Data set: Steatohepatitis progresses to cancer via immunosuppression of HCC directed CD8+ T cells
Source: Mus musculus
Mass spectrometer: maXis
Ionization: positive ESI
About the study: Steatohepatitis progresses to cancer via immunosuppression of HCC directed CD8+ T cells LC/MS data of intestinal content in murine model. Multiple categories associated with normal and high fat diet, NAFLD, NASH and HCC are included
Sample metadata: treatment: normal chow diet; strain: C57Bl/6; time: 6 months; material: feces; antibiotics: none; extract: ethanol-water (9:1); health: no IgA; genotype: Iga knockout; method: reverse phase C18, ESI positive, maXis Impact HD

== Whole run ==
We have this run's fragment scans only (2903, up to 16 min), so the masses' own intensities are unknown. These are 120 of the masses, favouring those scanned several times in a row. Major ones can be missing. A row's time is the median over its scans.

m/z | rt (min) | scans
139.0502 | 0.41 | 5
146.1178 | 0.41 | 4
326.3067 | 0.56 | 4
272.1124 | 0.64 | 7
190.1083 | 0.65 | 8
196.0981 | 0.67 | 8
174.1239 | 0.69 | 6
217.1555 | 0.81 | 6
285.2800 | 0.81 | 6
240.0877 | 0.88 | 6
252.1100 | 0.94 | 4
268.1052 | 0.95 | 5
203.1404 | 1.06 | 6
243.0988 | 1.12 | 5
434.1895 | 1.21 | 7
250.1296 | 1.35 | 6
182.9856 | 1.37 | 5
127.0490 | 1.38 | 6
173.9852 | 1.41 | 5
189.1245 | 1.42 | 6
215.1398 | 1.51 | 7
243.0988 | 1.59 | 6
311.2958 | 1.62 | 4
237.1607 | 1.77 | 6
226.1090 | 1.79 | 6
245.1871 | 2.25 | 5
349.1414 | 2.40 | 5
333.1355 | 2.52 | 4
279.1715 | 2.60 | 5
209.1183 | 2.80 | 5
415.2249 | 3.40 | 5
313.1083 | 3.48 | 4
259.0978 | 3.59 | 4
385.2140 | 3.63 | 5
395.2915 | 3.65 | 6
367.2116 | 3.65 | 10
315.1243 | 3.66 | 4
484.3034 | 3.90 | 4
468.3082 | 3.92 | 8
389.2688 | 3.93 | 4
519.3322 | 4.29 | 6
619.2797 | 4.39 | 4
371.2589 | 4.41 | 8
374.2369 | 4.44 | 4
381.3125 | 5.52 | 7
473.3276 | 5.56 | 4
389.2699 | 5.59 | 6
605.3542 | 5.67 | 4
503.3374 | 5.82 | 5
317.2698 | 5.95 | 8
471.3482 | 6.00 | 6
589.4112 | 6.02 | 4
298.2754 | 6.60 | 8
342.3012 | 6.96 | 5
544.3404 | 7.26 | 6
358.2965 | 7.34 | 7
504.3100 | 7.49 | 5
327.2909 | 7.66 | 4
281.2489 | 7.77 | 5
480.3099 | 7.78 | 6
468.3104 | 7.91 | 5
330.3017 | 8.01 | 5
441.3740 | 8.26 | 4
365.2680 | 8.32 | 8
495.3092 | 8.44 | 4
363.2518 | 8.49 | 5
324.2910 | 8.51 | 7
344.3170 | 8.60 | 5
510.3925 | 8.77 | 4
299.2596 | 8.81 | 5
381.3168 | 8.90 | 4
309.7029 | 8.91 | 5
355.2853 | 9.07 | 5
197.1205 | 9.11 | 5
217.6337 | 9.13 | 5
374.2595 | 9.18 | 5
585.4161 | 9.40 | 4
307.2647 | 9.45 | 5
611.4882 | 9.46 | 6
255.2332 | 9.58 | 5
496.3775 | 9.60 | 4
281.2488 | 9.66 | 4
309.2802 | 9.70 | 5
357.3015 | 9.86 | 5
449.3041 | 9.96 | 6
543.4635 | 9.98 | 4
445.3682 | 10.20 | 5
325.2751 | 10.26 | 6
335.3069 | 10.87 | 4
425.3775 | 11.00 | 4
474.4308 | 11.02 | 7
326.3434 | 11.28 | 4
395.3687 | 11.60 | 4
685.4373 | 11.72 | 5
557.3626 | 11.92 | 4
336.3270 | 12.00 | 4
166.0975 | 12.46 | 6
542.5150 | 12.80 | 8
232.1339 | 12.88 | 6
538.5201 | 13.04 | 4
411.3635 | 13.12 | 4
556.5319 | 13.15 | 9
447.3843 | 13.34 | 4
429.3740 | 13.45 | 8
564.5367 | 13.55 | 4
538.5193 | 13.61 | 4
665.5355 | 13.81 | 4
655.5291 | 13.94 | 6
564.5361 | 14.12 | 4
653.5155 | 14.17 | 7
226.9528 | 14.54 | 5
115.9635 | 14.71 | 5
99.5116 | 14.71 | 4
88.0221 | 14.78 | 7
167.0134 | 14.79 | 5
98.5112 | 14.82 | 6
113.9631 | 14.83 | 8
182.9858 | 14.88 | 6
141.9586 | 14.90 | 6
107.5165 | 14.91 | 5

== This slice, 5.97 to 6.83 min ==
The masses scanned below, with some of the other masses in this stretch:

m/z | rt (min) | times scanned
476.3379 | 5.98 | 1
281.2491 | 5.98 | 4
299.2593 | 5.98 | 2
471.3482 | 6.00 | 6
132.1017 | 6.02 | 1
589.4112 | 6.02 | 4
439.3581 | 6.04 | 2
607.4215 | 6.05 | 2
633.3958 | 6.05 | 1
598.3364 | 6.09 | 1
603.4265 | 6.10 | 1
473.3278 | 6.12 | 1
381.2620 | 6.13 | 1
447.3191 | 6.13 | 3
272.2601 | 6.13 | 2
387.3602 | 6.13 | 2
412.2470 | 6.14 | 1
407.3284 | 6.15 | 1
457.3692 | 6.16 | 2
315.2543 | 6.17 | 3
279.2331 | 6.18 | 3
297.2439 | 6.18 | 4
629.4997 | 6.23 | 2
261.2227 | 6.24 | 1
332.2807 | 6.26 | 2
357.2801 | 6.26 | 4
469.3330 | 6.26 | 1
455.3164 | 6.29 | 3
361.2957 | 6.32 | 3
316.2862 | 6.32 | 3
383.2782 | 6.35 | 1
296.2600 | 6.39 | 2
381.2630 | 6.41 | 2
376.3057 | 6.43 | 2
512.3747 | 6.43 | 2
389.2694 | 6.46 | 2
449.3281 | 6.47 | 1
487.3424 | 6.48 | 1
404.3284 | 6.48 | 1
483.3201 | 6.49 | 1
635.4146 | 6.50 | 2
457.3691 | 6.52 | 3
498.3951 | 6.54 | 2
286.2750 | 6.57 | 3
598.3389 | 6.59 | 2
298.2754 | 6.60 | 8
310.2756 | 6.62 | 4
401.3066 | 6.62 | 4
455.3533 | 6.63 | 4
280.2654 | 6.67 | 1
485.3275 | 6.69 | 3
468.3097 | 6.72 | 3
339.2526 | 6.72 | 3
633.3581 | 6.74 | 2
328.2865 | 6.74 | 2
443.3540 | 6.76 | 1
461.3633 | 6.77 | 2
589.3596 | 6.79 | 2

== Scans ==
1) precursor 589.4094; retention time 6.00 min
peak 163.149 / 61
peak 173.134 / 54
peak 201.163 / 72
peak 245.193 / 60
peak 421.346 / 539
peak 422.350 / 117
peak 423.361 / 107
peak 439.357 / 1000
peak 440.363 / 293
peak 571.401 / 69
C35H57O7+; most likely C35H56O7 as [M+H]+. No structure assigned. Estimated probability 0.75.
Assigned peaks:
571.401 C35H55O6+ loss of H2O
439.357 C30H47O2+
423.361 C30H47O+
421.346 C30H45O+
201.163 C15H21+

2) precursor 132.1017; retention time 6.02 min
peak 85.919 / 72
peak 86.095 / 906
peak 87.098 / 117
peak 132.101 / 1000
Tentative composition C6H14NO2+. This scan alone may not settle the call.

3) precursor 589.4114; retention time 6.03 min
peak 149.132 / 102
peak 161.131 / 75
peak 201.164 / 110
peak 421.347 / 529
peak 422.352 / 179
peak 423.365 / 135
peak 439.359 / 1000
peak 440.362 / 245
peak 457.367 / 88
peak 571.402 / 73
C35H57O7+; most likely C35H56O7 as [M+H]+. No structure assigned.

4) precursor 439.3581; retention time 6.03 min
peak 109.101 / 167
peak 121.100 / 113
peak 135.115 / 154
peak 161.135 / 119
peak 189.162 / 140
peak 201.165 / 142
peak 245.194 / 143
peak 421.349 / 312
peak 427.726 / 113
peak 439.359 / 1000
Fragments with one fitting formula: 109.101 C8H13+.

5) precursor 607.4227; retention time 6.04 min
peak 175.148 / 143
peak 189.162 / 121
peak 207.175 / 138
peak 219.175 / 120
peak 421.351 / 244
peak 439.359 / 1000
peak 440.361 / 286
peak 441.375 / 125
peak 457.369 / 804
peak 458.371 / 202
Composition C35H59O8+; not identified further. This scan alone may not settle the call.

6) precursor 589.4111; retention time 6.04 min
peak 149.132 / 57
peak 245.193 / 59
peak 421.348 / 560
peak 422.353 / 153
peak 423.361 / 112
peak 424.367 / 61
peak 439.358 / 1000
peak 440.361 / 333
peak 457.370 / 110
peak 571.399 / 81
C35H57O7+; most likely C35H56O7 as [M+H]+. No structure assigned.

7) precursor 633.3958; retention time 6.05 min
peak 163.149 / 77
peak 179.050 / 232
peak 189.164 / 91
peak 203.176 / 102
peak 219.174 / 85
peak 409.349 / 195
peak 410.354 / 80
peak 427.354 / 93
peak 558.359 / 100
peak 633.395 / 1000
Precursor loses C2H5NO2 to 558.359.

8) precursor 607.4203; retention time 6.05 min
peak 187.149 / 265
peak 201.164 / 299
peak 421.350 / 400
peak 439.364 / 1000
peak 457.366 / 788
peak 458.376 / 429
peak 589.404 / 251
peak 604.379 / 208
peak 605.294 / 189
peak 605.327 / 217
Composition C35H59O8+; not identified further. This scan alone may not settle the call.

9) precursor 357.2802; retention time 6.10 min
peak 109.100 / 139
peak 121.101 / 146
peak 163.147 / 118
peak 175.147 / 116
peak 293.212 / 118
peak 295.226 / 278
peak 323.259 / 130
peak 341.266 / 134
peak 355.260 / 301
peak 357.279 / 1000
Tentative composition C24H37O2+.

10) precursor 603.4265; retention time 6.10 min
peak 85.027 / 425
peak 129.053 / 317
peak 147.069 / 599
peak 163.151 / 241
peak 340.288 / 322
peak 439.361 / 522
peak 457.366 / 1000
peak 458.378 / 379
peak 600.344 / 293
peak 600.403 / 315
Tentative composition C36H59O7+. This scan alone may not settle the call.

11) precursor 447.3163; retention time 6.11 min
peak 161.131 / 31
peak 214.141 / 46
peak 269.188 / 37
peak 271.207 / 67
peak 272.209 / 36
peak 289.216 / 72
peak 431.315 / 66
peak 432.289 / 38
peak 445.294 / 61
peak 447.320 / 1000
Not annotated.

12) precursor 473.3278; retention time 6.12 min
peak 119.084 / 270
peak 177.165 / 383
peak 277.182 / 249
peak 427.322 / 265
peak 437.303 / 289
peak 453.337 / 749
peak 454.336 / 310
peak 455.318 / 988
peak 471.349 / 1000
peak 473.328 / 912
Precursor loses 2 H2O to 437.303.

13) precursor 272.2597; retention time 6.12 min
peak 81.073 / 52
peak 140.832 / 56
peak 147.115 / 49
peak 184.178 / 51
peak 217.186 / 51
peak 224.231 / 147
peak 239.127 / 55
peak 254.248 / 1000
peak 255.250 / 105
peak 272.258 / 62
C16H34NO2+; most likely C16H33NO2 as [M+H]+. No structure assigned. Estimated probability 0.81.
Assigned peaks:
272.258 C16H34NO2+ (precursor)
254.248 C16H32NO+ loss of H2O

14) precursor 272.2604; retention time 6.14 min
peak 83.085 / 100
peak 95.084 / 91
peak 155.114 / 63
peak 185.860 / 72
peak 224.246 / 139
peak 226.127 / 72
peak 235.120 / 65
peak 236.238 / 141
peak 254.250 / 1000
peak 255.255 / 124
Composition C16H34NO2+; not identified further. This scan alone may not settle the call.

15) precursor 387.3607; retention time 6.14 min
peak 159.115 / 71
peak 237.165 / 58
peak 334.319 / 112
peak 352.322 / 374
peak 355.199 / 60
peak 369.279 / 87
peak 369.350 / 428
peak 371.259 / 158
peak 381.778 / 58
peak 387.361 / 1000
Precursor loses H2O + NH3 to 352.322.

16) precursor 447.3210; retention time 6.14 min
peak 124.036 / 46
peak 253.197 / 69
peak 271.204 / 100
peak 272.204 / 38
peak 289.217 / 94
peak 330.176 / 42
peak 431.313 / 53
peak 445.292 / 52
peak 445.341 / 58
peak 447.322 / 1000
No annotation.

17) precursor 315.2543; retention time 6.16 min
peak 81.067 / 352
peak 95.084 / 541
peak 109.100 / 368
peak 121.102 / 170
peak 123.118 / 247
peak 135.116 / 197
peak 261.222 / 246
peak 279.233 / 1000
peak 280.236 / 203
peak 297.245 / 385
Composition C18H35O4+; not identified further. This scan alone may not settle the call.

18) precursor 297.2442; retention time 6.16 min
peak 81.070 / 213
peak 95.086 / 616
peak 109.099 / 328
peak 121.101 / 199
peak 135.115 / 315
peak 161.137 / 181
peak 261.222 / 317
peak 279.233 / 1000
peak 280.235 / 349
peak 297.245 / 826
Precursor loses H2O to 279.233, 2 H2O to 261.222. Fragments with one fitting formula: 95.086 C7H11+, 81.070 C6H9+.

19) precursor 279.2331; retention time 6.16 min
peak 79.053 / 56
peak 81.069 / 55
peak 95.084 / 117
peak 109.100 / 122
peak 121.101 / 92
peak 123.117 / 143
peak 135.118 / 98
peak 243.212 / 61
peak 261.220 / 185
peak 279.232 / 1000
Composition C18H31O2+; not identified further. This scan alone may not settle the call. Estimated probability 0.98.
Assigned peaks:
279.232 C18H31O2+ (precursor)
261.220 C18H29O+ loss of H2O
123.117 C9H15+
121.101 C9H13+
109.100 C8H13+
81.069 C6H9+

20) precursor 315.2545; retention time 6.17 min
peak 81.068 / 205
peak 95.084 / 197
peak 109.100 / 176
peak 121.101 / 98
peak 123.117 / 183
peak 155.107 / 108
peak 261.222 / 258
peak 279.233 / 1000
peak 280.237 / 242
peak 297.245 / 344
Composition C18H35O4+; not identified further. This scan alone may not settle the call.

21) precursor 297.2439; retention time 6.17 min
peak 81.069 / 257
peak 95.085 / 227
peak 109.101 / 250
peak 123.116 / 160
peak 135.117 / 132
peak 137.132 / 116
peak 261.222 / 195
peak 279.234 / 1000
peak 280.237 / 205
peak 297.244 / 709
Precursor loses 2 H2O to 261.222. Fragments with one fitting formula: 137.132 C10H17+, 135.117 C10H15+, 109.101 C8H13+, 95.085 C7H11+.

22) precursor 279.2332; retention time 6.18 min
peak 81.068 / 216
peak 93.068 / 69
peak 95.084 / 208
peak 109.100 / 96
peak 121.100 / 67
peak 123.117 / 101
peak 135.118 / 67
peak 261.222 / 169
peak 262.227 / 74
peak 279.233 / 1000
Precursor loses H2O to 261.222. Fragments with one fitting formula: 123.117 C9H15+.

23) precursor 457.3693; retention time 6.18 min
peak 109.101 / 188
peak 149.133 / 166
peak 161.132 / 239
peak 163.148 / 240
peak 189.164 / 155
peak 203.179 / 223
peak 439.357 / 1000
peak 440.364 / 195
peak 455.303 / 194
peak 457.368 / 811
C30H49O3+; most likely C30H48O3 as [M+H]+. No structure assigned. Estimated probability 0.86.
Assigned peaks:
457.368 C30H49O3+ (precursor)
440.364 C30H48O2+•
439.357 C30H47O2+ loss of H2O
203.179 C15H23+
189.164 C14H21+
163.148 C12H19+
161.132 C12H17+
109.101 C8H13+

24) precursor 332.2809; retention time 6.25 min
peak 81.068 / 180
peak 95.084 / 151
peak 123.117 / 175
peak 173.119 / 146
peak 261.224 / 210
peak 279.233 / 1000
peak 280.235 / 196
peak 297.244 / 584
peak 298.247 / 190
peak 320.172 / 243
Composition C18H38NO4+; not identified further. This scan alone may not settle the call.

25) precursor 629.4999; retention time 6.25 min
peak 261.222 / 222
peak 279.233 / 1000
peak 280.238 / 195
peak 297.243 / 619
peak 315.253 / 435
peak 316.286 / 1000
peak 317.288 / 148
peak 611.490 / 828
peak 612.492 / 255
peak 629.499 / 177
Composition C36H69O8+; not identified further. This scan alone may not settle the call.

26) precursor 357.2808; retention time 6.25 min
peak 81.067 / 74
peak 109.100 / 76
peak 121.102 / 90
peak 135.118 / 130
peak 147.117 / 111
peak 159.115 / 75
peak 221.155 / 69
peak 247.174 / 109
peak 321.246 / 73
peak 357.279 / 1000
Composition C24H37O2+; not identified further.

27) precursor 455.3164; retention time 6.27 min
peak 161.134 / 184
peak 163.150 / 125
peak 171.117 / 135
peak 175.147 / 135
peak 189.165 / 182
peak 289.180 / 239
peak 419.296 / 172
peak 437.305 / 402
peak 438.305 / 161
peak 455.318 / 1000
Fragments with one fitting formula: 171.117 C13H15+.

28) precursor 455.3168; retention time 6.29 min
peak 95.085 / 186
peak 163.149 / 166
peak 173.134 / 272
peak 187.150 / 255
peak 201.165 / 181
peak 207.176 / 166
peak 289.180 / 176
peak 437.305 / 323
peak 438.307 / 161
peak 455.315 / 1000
Composition C29H43O4+; not identified further. This scan alone may not settle the call.

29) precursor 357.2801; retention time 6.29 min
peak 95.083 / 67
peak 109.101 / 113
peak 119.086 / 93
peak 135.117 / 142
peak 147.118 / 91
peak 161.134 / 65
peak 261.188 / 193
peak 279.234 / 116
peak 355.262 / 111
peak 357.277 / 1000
Composition C24H37O2+; not identified further.

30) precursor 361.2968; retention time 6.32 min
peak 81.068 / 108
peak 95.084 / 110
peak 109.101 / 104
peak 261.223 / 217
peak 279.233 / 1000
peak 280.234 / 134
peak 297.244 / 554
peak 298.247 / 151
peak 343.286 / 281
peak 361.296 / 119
Tentative composition C20H41O5+. This scan alone may not settle the call.

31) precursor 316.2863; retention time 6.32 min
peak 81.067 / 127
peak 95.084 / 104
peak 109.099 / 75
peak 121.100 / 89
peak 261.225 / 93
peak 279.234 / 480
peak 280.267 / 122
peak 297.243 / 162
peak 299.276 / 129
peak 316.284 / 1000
Composition C18H38NO3+; not identified further. This scan alone may not settle the call.

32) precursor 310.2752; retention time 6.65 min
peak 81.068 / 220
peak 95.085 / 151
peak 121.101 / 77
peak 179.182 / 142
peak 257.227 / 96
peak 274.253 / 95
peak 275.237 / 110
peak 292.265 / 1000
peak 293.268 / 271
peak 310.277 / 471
Composition C19H36NO2+; not identified further. This scan alone may not settle the call.

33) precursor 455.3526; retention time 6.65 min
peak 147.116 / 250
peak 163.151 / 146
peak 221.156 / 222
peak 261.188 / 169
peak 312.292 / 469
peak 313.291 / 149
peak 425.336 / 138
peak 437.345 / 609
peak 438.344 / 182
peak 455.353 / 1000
Composition C30H47O3+; not identified further.

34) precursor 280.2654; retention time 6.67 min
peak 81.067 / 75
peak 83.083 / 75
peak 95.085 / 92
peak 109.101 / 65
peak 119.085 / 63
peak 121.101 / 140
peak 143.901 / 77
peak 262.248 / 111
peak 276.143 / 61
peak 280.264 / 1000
Tentative composition C18H34NO+.

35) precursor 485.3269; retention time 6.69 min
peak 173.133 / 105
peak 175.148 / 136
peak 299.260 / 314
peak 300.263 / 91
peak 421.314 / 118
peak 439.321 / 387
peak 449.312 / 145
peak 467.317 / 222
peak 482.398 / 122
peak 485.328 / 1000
Composition C30H45O5+; not identified further.

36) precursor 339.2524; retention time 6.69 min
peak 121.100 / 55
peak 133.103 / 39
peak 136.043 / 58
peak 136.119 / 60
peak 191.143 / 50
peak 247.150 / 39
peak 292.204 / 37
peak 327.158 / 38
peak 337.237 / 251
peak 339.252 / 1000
Unknown.

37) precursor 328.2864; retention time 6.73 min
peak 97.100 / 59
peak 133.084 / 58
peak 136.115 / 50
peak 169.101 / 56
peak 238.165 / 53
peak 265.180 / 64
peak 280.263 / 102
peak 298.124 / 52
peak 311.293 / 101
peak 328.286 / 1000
Tentative composition C19H38NO3+.

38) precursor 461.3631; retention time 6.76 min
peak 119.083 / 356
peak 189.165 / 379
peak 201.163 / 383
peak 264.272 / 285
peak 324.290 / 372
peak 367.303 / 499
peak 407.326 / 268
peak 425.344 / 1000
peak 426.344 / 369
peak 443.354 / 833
Composition C29H49O4+; not identified further. This scan alone may not settle the call.

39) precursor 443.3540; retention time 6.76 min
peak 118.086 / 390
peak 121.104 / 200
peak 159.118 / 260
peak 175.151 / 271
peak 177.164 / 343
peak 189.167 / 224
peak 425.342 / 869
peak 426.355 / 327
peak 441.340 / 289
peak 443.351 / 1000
Composition C29H47O3+; not identified further.

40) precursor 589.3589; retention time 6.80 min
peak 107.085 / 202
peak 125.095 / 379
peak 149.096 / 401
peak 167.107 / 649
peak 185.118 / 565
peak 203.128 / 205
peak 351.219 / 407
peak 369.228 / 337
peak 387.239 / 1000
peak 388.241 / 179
Fragments with one fitting formula: 149.096 C10H13O+, 107.085 C8H11+.

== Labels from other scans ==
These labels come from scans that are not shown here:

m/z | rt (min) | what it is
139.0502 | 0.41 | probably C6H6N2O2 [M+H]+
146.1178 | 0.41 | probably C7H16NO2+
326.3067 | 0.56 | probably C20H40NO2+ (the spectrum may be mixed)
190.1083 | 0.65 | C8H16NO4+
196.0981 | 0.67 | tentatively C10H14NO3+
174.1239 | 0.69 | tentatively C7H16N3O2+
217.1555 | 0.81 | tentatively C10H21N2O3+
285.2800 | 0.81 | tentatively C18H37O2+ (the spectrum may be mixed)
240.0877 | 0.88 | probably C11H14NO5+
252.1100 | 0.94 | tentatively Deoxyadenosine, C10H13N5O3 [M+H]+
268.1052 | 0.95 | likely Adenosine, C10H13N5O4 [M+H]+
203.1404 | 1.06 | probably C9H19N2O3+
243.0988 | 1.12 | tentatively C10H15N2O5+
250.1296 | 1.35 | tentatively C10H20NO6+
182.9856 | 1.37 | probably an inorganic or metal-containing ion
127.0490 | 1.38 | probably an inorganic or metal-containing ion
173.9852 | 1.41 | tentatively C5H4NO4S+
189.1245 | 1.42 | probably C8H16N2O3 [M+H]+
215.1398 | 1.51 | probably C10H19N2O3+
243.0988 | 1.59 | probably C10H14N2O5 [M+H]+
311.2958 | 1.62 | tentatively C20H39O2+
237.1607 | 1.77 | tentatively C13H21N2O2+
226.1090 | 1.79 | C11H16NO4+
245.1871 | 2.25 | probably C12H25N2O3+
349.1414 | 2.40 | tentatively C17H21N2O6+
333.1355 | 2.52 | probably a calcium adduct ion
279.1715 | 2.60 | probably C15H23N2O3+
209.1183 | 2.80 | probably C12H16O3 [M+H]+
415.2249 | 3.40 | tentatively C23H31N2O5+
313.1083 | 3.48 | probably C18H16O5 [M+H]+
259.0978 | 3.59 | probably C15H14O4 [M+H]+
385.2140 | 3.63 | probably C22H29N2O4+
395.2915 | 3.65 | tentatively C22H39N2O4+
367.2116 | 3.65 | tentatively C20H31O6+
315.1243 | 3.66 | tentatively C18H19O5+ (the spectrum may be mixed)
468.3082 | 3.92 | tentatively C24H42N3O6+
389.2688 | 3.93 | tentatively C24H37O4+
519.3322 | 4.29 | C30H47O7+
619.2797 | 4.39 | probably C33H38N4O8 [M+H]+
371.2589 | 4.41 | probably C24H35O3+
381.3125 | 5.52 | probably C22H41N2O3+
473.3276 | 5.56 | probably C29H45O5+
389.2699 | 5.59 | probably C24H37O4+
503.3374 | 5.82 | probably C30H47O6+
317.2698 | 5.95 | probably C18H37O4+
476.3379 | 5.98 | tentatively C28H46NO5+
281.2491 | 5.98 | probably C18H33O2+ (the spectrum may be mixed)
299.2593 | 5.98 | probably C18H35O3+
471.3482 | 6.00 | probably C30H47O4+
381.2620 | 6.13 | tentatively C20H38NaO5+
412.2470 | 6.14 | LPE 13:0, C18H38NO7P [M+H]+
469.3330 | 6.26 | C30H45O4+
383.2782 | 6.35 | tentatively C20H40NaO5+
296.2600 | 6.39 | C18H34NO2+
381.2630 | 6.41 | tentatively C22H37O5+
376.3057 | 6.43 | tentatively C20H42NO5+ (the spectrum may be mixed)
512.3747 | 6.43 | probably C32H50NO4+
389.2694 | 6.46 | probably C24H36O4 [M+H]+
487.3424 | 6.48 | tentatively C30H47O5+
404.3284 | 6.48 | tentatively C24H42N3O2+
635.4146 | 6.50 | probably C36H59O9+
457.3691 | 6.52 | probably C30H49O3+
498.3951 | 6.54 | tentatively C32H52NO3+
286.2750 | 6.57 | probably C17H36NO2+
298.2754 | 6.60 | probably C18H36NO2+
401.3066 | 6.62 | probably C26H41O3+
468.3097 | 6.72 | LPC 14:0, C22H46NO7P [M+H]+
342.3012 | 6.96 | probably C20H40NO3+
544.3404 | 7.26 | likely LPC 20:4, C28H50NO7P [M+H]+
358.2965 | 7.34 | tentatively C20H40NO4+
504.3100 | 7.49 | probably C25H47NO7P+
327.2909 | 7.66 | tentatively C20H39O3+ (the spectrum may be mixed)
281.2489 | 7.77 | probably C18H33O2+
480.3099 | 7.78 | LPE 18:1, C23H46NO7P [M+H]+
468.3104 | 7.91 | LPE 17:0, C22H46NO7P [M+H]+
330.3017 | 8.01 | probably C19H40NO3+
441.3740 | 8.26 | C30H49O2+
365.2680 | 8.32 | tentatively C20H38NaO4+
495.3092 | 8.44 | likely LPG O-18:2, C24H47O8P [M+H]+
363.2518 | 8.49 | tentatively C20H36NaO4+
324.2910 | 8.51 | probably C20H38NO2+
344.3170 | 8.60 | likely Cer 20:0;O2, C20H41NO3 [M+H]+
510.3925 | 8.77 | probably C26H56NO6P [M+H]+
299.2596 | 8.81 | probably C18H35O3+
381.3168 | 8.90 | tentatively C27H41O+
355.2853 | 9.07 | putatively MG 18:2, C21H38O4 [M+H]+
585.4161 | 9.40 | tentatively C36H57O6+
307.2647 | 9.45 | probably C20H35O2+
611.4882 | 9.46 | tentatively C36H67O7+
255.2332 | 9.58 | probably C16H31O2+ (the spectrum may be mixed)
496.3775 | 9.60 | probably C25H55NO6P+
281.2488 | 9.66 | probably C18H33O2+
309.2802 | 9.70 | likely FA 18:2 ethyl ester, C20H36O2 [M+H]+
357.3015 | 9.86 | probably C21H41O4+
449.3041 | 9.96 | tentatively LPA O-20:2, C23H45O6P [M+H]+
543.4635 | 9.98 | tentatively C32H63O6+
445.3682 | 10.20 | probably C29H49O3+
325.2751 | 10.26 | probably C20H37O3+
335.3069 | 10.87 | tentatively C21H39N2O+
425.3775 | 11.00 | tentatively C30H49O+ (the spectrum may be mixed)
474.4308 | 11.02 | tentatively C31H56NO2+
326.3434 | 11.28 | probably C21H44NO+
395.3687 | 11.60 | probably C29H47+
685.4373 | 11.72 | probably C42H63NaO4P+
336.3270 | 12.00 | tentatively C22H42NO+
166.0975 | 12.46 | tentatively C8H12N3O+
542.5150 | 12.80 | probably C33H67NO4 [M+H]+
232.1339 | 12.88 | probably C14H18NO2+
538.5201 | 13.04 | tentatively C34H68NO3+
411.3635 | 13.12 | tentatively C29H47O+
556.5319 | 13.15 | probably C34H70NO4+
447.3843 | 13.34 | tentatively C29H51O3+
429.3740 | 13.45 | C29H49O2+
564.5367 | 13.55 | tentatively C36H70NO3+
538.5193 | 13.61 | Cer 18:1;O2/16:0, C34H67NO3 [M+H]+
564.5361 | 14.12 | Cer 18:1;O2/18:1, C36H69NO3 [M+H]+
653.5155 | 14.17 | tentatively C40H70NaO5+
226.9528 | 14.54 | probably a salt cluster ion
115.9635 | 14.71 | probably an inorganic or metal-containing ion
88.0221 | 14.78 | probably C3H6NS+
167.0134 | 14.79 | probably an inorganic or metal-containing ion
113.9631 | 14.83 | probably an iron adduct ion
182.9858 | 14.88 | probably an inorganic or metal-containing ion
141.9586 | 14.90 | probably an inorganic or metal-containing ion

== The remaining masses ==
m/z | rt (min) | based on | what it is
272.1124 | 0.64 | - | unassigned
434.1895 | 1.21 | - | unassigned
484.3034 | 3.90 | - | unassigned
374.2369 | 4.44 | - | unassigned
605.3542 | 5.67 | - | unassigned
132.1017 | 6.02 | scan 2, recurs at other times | tentatively C6H14NO2+ (perhaps background, or a peak's tail)
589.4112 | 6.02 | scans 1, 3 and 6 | probably C35H56O7 [M+H]+
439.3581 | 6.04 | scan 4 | unassigned
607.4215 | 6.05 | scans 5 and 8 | probably C35H59O8+
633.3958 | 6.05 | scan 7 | unassigned
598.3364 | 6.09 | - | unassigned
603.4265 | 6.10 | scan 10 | tentatively C36H59O7+
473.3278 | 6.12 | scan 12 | unassigned
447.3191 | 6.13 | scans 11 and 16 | unassigned
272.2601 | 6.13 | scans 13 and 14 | probably C16H33NO2 [M+H]+
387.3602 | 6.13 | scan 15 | unassigned
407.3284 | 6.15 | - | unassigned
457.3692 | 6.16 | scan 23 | probably C30H48O3 [M+H]+
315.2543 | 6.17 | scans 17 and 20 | probably C18H35O4+
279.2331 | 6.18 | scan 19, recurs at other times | probably C18H31O2+ (perhaps background, or a peak's tail)
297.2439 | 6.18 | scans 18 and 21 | unassigned
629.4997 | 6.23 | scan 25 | probably C36H69O8+
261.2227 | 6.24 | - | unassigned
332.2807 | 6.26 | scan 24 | probably C18H38NO4+
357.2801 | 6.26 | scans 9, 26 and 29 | tentatively C24H37O2+
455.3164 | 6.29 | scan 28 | probably C29H43O4+
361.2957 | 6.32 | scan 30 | tentatively C20H41O5+
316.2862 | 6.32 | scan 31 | probably C18H38NO3+
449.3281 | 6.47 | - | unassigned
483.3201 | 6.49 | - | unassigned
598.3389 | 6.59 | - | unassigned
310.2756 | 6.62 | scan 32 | probably C19H36NO2+
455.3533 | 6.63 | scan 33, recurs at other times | probably C30H47O3+ (perhaps background, or a peak's tail)
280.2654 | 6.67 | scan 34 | tentatively C18H34NO+
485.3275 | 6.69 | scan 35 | probably C30H45O5+
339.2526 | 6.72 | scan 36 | unassigned
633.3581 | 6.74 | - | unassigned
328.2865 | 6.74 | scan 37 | tentatively C19H38NO3+
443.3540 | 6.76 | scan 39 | probably C29H47O3+
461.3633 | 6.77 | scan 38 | probably C29H49O4+
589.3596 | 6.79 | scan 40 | unassigned
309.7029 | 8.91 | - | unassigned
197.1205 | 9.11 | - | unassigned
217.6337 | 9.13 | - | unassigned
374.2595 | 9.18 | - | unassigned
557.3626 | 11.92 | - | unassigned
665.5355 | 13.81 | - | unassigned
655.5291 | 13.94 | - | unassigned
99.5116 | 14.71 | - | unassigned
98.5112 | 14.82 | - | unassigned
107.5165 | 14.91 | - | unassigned